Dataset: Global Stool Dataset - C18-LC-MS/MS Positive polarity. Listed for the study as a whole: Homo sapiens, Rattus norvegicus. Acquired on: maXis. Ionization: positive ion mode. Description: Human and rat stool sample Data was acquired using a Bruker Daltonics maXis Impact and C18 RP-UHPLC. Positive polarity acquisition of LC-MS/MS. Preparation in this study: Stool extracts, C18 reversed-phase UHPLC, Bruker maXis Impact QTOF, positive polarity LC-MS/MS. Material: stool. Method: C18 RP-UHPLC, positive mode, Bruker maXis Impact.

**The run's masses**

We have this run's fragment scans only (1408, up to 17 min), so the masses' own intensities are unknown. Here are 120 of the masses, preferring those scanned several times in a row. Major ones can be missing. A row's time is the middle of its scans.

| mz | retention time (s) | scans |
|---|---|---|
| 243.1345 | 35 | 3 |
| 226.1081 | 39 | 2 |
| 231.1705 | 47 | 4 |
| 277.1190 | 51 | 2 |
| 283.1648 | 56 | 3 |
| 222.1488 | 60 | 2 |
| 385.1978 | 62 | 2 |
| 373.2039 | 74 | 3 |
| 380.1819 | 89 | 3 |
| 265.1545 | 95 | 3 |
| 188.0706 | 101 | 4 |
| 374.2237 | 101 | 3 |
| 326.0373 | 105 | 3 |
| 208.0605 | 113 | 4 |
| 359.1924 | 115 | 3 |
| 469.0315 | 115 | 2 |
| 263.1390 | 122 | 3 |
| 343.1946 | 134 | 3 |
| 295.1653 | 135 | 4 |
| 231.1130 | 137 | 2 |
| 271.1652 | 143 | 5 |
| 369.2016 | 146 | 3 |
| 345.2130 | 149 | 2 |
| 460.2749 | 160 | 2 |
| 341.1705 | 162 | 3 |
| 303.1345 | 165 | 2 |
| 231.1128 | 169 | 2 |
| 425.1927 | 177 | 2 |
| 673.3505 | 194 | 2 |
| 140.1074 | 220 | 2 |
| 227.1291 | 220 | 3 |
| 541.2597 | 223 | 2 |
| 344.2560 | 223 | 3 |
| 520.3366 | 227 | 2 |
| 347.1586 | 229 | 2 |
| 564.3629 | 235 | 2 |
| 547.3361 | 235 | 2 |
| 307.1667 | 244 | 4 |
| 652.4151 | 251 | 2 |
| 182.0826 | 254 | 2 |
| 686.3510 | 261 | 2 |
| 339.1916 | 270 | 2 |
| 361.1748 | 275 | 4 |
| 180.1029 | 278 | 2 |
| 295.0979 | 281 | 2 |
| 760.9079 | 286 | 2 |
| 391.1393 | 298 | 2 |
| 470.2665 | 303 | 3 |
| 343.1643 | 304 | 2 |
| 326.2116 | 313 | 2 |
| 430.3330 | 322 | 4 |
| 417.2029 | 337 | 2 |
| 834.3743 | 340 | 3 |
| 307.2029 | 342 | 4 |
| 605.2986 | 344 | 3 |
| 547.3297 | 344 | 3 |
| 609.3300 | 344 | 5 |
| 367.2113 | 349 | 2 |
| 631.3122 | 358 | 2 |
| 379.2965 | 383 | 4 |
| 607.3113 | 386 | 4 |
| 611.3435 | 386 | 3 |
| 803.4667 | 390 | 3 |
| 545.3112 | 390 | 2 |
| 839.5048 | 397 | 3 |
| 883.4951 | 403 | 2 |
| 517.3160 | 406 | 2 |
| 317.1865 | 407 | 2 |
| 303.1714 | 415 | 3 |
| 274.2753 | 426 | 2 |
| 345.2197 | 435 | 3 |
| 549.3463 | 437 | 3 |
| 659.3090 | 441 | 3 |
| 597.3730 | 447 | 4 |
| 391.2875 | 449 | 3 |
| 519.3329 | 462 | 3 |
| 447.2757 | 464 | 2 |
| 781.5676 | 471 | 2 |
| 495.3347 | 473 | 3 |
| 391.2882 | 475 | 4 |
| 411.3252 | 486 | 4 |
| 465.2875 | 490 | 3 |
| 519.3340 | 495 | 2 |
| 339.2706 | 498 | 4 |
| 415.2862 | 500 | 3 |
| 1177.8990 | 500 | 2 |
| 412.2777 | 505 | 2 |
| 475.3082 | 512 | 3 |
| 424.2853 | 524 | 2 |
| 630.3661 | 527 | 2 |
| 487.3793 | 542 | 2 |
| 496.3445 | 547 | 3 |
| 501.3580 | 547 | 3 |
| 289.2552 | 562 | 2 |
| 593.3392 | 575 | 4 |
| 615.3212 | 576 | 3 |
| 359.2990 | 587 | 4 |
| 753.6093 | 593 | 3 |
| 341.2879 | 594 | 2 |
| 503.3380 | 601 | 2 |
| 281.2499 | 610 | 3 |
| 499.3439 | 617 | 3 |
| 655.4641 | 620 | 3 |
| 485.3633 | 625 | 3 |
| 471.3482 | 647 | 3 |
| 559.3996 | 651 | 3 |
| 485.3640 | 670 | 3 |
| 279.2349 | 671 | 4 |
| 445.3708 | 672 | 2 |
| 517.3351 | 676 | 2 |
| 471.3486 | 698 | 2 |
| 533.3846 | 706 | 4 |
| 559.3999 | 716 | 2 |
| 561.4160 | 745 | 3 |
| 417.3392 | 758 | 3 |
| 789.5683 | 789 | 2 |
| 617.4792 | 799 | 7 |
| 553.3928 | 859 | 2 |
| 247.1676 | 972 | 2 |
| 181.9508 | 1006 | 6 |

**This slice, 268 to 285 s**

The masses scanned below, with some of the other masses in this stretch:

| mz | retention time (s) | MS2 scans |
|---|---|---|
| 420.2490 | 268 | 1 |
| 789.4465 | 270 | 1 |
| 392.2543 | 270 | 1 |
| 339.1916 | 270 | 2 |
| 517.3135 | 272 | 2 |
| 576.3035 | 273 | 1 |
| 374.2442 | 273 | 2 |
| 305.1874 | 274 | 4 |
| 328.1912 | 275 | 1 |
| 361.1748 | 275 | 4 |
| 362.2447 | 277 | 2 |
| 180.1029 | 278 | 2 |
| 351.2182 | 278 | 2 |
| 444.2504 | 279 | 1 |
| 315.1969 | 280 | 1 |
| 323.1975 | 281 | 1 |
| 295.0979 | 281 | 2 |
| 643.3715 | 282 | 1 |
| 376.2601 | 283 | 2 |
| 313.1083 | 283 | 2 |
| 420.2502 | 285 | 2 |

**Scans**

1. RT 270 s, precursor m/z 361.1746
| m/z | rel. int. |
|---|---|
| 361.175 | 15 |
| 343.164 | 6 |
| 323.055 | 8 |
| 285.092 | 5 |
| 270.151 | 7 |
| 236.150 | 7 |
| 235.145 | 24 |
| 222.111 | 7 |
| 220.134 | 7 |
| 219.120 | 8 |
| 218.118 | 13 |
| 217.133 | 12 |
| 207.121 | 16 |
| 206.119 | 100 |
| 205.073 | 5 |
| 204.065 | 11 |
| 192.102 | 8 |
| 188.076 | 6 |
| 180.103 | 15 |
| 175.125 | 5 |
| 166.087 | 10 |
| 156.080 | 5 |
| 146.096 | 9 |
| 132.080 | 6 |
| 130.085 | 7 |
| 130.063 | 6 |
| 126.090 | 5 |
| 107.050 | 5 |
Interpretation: No formula scored well. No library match.

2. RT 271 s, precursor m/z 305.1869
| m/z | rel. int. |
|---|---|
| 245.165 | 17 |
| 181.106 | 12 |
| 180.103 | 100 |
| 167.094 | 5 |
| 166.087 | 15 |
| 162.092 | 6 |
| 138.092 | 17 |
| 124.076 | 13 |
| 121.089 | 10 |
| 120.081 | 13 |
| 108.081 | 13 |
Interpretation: Composition C17H25N2O3+; not identified further.
Assigned peaks: m/z 245.165 C15H21N2O+ (C2H4O2 lost); m/z 166.087 C9H12NO2+; m/z 162.092 C10H12NO+; m/z 138.092 C8H12NO+; m/z 124.076 C7H10NO+; m/z 120.081 C8H10N+; m/z 108.081 C7H10N+

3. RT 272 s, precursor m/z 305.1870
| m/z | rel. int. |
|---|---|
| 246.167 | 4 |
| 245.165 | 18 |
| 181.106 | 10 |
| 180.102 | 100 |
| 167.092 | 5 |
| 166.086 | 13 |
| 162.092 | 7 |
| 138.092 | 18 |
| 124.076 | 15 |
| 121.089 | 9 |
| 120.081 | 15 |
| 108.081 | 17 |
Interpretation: Composition C17H25N2O3+; not identified further.
Assigned peaks: m/z 245.165 C15H21N2O+ (C2H4O2 lost); m/z 166.086 C9H12NO2+; m/z 162.092 C10H12NO+; m/z 138.092 C8H12NO+; m/z 124.076 C7H10NO+; m/z 120.081 C8H10N+; m/z 108.081 C7H10N+

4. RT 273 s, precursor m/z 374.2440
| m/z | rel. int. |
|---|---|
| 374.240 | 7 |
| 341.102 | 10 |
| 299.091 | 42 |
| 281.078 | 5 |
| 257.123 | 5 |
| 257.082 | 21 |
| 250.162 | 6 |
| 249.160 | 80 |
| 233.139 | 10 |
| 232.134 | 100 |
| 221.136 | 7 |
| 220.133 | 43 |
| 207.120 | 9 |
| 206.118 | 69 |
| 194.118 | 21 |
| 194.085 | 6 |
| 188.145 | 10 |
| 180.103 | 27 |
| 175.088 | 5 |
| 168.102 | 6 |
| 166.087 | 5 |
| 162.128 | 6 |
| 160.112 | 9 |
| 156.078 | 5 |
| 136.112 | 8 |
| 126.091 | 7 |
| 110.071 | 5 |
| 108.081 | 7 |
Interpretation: Ion C21H32N3O3+, likely [M+H]+ of C21H31N3O3; structure open.
Assigned peaks: m/z 249.160 C14H21N2O2+; m/z 232.134 C14H18NO2+; m/z 220.133 C13H18NO2+; m/z 206.118 C12H16NO2+; m/z 194.118 C11H16NO2+; m/z 188.145 C13H18N+; m/z 175.088 C10H11N2O+; m/z 168.102 C9H14NO2+; m/z 166.087 C9H12NO2+; m/z 162.128 C11H16N+; m/z 160.112 C11H14N+; m/z 156.078 C6H10N3O2+; m/z 136.112 C9H14N+; m/z 126.091 C7H12NO+; m/z 110.071 C5H8N3+; m/z 108.081 C7H10N+

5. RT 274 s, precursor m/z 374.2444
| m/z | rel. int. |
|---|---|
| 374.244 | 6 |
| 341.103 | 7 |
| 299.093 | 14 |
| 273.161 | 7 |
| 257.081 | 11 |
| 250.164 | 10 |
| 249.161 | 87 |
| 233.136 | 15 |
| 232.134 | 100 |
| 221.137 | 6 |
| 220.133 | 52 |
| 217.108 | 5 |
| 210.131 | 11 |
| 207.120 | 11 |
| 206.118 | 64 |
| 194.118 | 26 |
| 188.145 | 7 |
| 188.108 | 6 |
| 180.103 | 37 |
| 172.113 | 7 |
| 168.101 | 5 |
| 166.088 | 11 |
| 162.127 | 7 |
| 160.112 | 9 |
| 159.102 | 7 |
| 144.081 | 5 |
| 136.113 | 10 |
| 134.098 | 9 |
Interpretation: Ion C21H32N3O3+, likely [M+H]+ of C21H31N3O3; structure open.
Assigned peaks: m/z 374.244 precursor; m/z 273.161 C16H21N2O2+; m/z 249.161 C14H21N2O2+; m/z 232.134 C14H18NO2+; m/z 220.133 C13H18NO2+; m/z 210.131 C15H16N+; m/z 206.118 C12H16NO2+; m/z 194.118 C11H16NO2+; m/z 188.145 C13H18N+; m/z 188.108 C12H14NO+; m/z 172.113 C12H14N+; m/z 168.101 C9H14NO2+; m/z 166.088 C9H12NO2+; m/z 162.127 C11H16N+; m/z 160.112 C11H14N+; m/z 159.102 C8H15O3+; m/z 144.081 C10H10N+; m/z 136.113 C9H14N+; m/z 134.098 C9H12N+

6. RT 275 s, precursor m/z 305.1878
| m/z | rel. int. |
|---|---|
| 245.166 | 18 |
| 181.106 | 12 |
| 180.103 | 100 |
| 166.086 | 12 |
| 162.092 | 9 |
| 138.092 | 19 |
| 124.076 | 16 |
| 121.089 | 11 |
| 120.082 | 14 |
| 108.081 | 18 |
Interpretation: Composition C17H25N2O3+; not identified further.
Assigned peaks: m/z 245.166 C15H21N2O+ (C2H4O2 lost); m/z 166.086 C9H12NO2+; m/z 162.092 C10H12NO+; m/z 138.092 C8H12NO+; m/z 124.076 C7H10NO+; m/z 120.082 C8H10N+; m/z 108.081 C7H10N+

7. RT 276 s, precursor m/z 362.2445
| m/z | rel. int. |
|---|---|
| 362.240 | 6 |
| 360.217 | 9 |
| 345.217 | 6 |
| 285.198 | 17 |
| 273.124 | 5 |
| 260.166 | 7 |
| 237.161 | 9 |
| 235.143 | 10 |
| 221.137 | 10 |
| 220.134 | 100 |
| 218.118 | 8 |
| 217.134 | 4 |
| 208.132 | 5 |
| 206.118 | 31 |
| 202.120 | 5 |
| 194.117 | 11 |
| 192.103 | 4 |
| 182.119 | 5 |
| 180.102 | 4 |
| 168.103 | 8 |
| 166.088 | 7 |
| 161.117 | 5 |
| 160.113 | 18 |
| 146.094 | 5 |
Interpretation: Ranked ion formulas (unconfirmed): C20H32N3O3+ 0.66. The first would be C20H31N3O3 as [M+H]+. Under C20H32N3O3+: peaks explained: 345.217 C20H29N2O3+, 285.198 C18H25N2O+, 260.166 C16H22NO2+, 237.161 C13H21N2O2+, 235.143 C13H19N2O2+, 220.134 C13H18NO2+, 218.118 C13H16NO2+, 217.134 C13H17N2O+, 208.132 C12H18NO2+, 206.118 C12H16NO2+, 202.120 C8H16N3O3+, 194.117 C11H16NO2+, 192.103 C11H14NO2+, 182.119 C10H16NO2+, 168.103 C9H14NO2+, 166.088 C9H12NO2+, 160.113 C11H14N+, 146.094 C5H12N3O2+. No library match.

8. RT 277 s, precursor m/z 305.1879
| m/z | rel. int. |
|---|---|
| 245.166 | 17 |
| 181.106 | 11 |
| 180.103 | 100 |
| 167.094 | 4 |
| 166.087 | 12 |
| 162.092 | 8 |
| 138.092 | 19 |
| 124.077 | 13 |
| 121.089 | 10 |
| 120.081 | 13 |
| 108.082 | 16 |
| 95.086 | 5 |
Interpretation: Composition C17H25N2O3+; not identified further.
Assigned peaks: m/z 245.166 C15H21N2O+ (C2H4O2 lost); m/z 166.087 C9H12NO2+; m/z 162.092 C10H12NO+; m/z 138.092 C8H12NO+; m/z 124.077 C7H10NO+; m/z 120.081 C8H10N+; m/z 108.082 C7H10N+; m/z 95.086 C7H11+

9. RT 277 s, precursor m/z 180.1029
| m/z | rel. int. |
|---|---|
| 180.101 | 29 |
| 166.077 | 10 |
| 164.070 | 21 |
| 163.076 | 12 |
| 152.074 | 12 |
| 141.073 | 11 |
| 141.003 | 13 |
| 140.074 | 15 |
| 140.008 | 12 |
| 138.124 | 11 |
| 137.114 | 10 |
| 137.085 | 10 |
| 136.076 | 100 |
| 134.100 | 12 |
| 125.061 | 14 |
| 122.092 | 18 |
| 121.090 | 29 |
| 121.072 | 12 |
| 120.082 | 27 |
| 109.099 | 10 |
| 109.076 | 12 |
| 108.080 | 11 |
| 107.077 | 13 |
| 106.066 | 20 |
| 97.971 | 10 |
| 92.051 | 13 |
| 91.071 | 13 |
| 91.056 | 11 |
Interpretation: Ion C10H14NO2+, likely [M+H]+ of C10H13NO2; structure open.
Assigned peaks: m/z 164.070 C9H10NO2+ (CH4 lost); m/z 163.076 C10H11O2+ (NH3 lost); m/z 136.076 C8H10NO+ (C2H4O lost); m/z 125.061 C7H9O2+ (C3H5N lost); m/z 120.082 C8H10N+ (C2H4O2 lost); m/z 108.080 C7H10N+ (C3H4O2 lost); m/z 106.066 C7H8N+ (C3H6O2 lost); m/z 92.051 C6H6N+ (C4H8O2 lost); m/z 91.056 C7H7+ (C3H7NO2 lost)

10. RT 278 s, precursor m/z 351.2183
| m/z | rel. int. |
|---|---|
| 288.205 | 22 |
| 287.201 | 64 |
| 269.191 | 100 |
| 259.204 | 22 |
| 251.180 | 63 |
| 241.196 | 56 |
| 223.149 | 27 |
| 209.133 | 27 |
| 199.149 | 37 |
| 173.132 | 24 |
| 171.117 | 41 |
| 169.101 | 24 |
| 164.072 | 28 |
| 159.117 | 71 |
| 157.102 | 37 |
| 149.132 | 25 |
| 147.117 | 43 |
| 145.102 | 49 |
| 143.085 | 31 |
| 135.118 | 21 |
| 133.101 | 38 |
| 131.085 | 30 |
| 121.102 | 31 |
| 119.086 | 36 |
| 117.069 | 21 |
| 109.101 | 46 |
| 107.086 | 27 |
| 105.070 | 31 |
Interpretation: Ion C20H31O5+, likely [M+H]+ of C20H30O5; structure open.
Assigned peaks: m/z 287.201 C19H27O2+ (CH2O2 + H2O lost); m/z 269.191 C19H25O+; m/z 251.180 C19H23+; m/z 241.196 C18H25+; m/z 223.149 C17H19+; m/z 199.149 C15H19+; m/z 173.132 C13H17+; m/z 171.117 C13H15+; m/z 169.101 C13H13+; m/z 159.117 C12H15+; m/z 157.102 C12H13+; m/z 149.132 C11H17+; m/z 147.117 C11H15+; m/z 145.102 C11H13+; m/z 143.085 C11H11+; m/z 135.118 C10H15+; m/z 133.101 C10H13+; m/z 131.085 C10H11+; m/z 121.102 C9H13+; m/z 119.086 C9H11+; m/z 117.069 C9H9+; m/z 109.101 C8H13+; m/z 107.086 C8H11+; m/z 105.070 C8H9+

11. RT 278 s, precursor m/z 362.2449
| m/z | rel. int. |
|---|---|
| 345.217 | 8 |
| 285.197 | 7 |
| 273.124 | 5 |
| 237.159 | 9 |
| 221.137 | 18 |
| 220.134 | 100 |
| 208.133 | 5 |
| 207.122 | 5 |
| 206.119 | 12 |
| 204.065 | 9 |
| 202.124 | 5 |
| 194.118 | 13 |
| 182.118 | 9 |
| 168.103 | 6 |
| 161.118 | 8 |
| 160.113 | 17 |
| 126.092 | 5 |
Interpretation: Ranked ion formulas (unconfirmed): C20H32N3O3+ 0.87. The first would be C20H31N3O3 as [M+H]+. Under C20H32N3O3+: assigned product ions: 345.217 C20H29N2O3+, 285.197 C18H25N2O+, 237.159 C13H21N2O2+, 220.134 C13H18NO2+, 208.133 C12H18NO2+, 206.119 C12H16NO2+, 204.065 C11H10NO3+, 202.124 C13H16NO+, 194.118 C11H16NO2+, 182.118 C10H16NO2+, 168.103 C9H14NO2+, 160.113 C11H14N+, 126.092 C7H12NO+. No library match.

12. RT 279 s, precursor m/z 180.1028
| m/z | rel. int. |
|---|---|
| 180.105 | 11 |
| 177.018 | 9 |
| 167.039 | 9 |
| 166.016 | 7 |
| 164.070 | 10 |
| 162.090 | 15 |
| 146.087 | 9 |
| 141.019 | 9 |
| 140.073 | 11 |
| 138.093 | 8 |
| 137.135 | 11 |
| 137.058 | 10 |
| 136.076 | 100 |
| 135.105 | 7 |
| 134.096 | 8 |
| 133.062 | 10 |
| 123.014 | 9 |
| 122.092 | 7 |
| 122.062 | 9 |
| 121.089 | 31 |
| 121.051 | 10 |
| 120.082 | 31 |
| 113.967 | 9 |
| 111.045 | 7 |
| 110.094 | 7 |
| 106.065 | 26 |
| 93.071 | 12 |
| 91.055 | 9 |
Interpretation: Ion C10H14NO2+, likely [M+H]+ of C10H13NO2; structure open.
Structure candidates for C10H13NO2 [M+H]+, most likely first: CC(O)=C1CC(=O)C2=C1CCCN2: 0.10; CC(=O)C1=C2CCCNC2=C(O)C1: 0.09; something else: 0.81
Assigned peaks: m/z 164.070 C9H10NO2+ (CH4 lost); m/z 140.073 C7H10NO2+ (C3H4 lost); m/z 138.093 C8H12NO+ (C2H2O lost); m/z 136.076 C8H10NO+ (C2H4O lost); m/z 134.096 C9H12N+ (CH2O2 lost); m/z 122.062 C7H8NO+ (C3H6O lost); m/z 120.082 C8H10N+ (C2H4O2 lost); m/z 111.045 C6H7O2+ (C4H7N lost); m/z 106.065 C7H8N+ (C3H6O2 lost); m/z 93.071 C7H9+ (C3H5NO2 lost); m/z 91.055 C7H7+ (C3H7NO2 lost)

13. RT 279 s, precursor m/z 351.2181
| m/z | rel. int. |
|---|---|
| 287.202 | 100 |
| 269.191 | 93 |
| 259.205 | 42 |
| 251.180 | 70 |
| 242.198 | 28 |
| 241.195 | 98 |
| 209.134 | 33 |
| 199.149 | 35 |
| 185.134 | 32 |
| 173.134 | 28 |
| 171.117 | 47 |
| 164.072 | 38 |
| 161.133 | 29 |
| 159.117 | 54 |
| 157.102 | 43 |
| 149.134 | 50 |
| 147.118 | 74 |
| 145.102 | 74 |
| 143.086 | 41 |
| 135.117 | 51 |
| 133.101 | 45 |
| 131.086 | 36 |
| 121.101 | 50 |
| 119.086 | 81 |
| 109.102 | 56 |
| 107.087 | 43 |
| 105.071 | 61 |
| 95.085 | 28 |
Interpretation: Ion C20H31O5+, likely [M+H]+ of C20H30O5; structure open.
Assigned peaks: m/z 287.202 C19H27O2+ (CH2O2 + H2O lost); m/z 269.191 C19H25O+; m/z 259.205 C18H27O+ (C2H4O4 lost); m/z 251.180 C19H23+; m/z 241.195 C18H25+; m/z 199.149 C15H19+; m/z 185.134 C14H17+; m/z 173.134 C13H17+; m/z 171.117 C13H15+; m/z 161.133 C12H17+; m/z 159.117 C12H15+; m/z 157.102 C12H13+; m/z 149.134 C11H17+; m/z 147.118 C11H15+; m/z 145.102 C11H13+; m/z 143.086 C11H11+; m/z 135.117 C10H15+; m/z 133.101 C10H13+; m/z 131.086 C10H11+; m/z 121.101 C9H13+; m/z 119.086 C9H11+; m/z 109.102 C8H13+; m/z 107.087 C8H11+; m/z 105.071 C8H9+; m/z 95.085 C7H11+

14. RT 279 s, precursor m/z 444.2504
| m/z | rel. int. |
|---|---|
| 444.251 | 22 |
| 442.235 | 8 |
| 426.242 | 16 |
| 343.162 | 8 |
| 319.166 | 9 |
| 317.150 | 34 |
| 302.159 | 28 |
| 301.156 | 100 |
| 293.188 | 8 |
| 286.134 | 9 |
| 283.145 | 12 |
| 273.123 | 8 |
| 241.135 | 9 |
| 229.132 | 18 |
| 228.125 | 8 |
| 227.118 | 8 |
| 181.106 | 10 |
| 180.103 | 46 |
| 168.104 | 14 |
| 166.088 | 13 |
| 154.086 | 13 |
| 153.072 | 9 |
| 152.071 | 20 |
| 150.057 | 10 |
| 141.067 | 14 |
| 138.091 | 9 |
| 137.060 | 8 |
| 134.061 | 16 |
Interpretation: Ion C24H34N3O5+, likely [M+H]+ of C24H33N3O5; structure open. Likely class: Tetrapyrroles and derivatives.
Assigned peaks: m/z 444.251 precursor; m/z 426.242 C24H32N3O4+ (H2O lost); m/z 319.166 C17H23N2O4+; m/z 317.150 C17H21N2O4+; m/z 301.156 C17H21N2O3+; m/z 293.188 C16H25N2O3+; m/z 283.145 C17H19N2O2+; m/z 273.123 C15H17N2O3+; m/z 241.135 C15H17N2O+; m/z 228.125 C11H18NO4+; m/z 227.118 C14H15N2O+; m/z 168.104 C9H14NO2+; m/z 166.088 C9H12NO2+; m/z 154.086 C8H12NO2+; m/z 152.071 C8H10NO2+; m/z 150.057 C8H8NO2+; m/z 141.067 C6H9N2O2+; m/z 138.091 C8H12NO+; m/z 137.060 C8H9O2+; m/z 134.061 C8H8NO+

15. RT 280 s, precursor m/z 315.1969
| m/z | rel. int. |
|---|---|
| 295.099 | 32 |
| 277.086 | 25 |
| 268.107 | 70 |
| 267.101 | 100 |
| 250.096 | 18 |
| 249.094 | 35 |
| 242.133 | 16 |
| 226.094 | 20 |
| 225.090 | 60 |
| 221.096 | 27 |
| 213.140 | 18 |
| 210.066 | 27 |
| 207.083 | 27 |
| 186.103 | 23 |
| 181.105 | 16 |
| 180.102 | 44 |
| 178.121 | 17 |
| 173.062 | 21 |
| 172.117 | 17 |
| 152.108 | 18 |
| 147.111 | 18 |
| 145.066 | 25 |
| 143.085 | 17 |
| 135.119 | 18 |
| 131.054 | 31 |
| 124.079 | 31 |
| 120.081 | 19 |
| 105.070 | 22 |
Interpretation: By mass alone: 135.119 C10H15+. No formula scored well. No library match.

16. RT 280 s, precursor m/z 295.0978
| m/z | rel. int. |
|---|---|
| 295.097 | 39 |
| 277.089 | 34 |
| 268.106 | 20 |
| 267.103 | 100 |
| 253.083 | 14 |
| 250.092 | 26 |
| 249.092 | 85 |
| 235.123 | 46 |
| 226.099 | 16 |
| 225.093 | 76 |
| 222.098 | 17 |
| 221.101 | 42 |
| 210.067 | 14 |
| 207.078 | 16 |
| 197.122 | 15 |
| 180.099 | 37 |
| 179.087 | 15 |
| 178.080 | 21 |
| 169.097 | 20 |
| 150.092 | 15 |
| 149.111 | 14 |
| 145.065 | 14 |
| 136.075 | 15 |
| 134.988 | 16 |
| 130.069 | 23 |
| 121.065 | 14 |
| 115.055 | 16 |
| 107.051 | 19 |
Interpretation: Ion formula probably C18H15O4+.

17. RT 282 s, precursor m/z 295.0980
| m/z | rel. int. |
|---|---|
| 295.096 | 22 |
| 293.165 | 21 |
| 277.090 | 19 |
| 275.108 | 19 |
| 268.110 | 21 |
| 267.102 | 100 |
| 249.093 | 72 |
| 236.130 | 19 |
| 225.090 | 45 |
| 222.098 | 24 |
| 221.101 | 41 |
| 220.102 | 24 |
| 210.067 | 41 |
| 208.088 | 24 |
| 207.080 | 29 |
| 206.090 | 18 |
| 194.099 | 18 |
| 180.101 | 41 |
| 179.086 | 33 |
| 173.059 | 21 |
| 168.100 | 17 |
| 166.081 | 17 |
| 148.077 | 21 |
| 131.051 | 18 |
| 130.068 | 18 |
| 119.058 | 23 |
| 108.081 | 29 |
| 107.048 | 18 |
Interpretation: Composition C18H15O4+; not identified further. Much of the strong signal is not assigned to this ion.

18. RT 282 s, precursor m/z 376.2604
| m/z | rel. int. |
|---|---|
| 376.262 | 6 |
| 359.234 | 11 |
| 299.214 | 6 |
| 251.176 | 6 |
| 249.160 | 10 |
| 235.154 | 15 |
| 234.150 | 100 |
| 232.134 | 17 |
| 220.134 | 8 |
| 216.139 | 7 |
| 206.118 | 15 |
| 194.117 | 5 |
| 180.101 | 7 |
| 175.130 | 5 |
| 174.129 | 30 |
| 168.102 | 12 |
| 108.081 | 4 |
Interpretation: Ion C21H34N3O3+, likely [M+H]+ of C21H33N3O3; structure open.
Assigned peaks: m/z 376.262 precursor; m/z 359.234 C21H31N2O3+ (NH3 lost); m/z 299.214 C19H27N2O+ (C2H7NO2 lost); m/z 251.176 C14H23N2O2+; m/z 249.160 C14H21N2O2+; m/z 234.150 C14H20NO2+; m/z 232.134 C14H18NO2+; m/z 220.134 C13H18NO2+; m/z 216.139 C14H18NO+; m/z 206.118 C12H16NO2+; m/z 194.117 C11H16NO2+; m/z 174.129 C12H16N+; m/z 168.102 C9H14NO2+; m/z 108.081 C7H10N+

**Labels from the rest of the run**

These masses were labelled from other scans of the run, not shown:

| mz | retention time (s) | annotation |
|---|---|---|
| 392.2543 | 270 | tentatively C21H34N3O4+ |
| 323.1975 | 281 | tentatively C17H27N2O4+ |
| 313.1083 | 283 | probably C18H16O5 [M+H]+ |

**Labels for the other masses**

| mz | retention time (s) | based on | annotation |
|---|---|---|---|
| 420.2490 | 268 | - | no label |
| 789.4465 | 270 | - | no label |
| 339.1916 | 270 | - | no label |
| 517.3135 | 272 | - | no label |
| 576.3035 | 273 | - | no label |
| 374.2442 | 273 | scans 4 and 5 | probably C21H31N3O3 [M+H]+ |
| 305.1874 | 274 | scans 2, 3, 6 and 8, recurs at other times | C17H25N2O3+ (perhaps background, or a peak's tail) |
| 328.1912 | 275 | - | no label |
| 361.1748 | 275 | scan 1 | no label |
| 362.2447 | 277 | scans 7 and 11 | no label |
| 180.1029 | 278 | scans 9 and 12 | probably C10H13NO2 [M+H]+ |
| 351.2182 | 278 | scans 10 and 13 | probably C20H30O5 [M+H]+ |
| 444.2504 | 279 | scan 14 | probably C24H33N3O5 [M+H]+ |
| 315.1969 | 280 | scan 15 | no label |
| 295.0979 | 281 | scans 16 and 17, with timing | probably [M+H-H2O]+ of the molecule that gives 313.1083 (C18H16O5) |
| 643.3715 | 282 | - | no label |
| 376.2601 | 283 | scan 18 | probably C21H33N3O3 [M+H]+ |
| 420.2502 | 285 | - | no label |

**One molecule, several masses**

- At 283 s, 2 masses probably come from one molecule, C18H16O5: 313.1083 [M+H]+ and 295.0979 [M+H-H2O]+.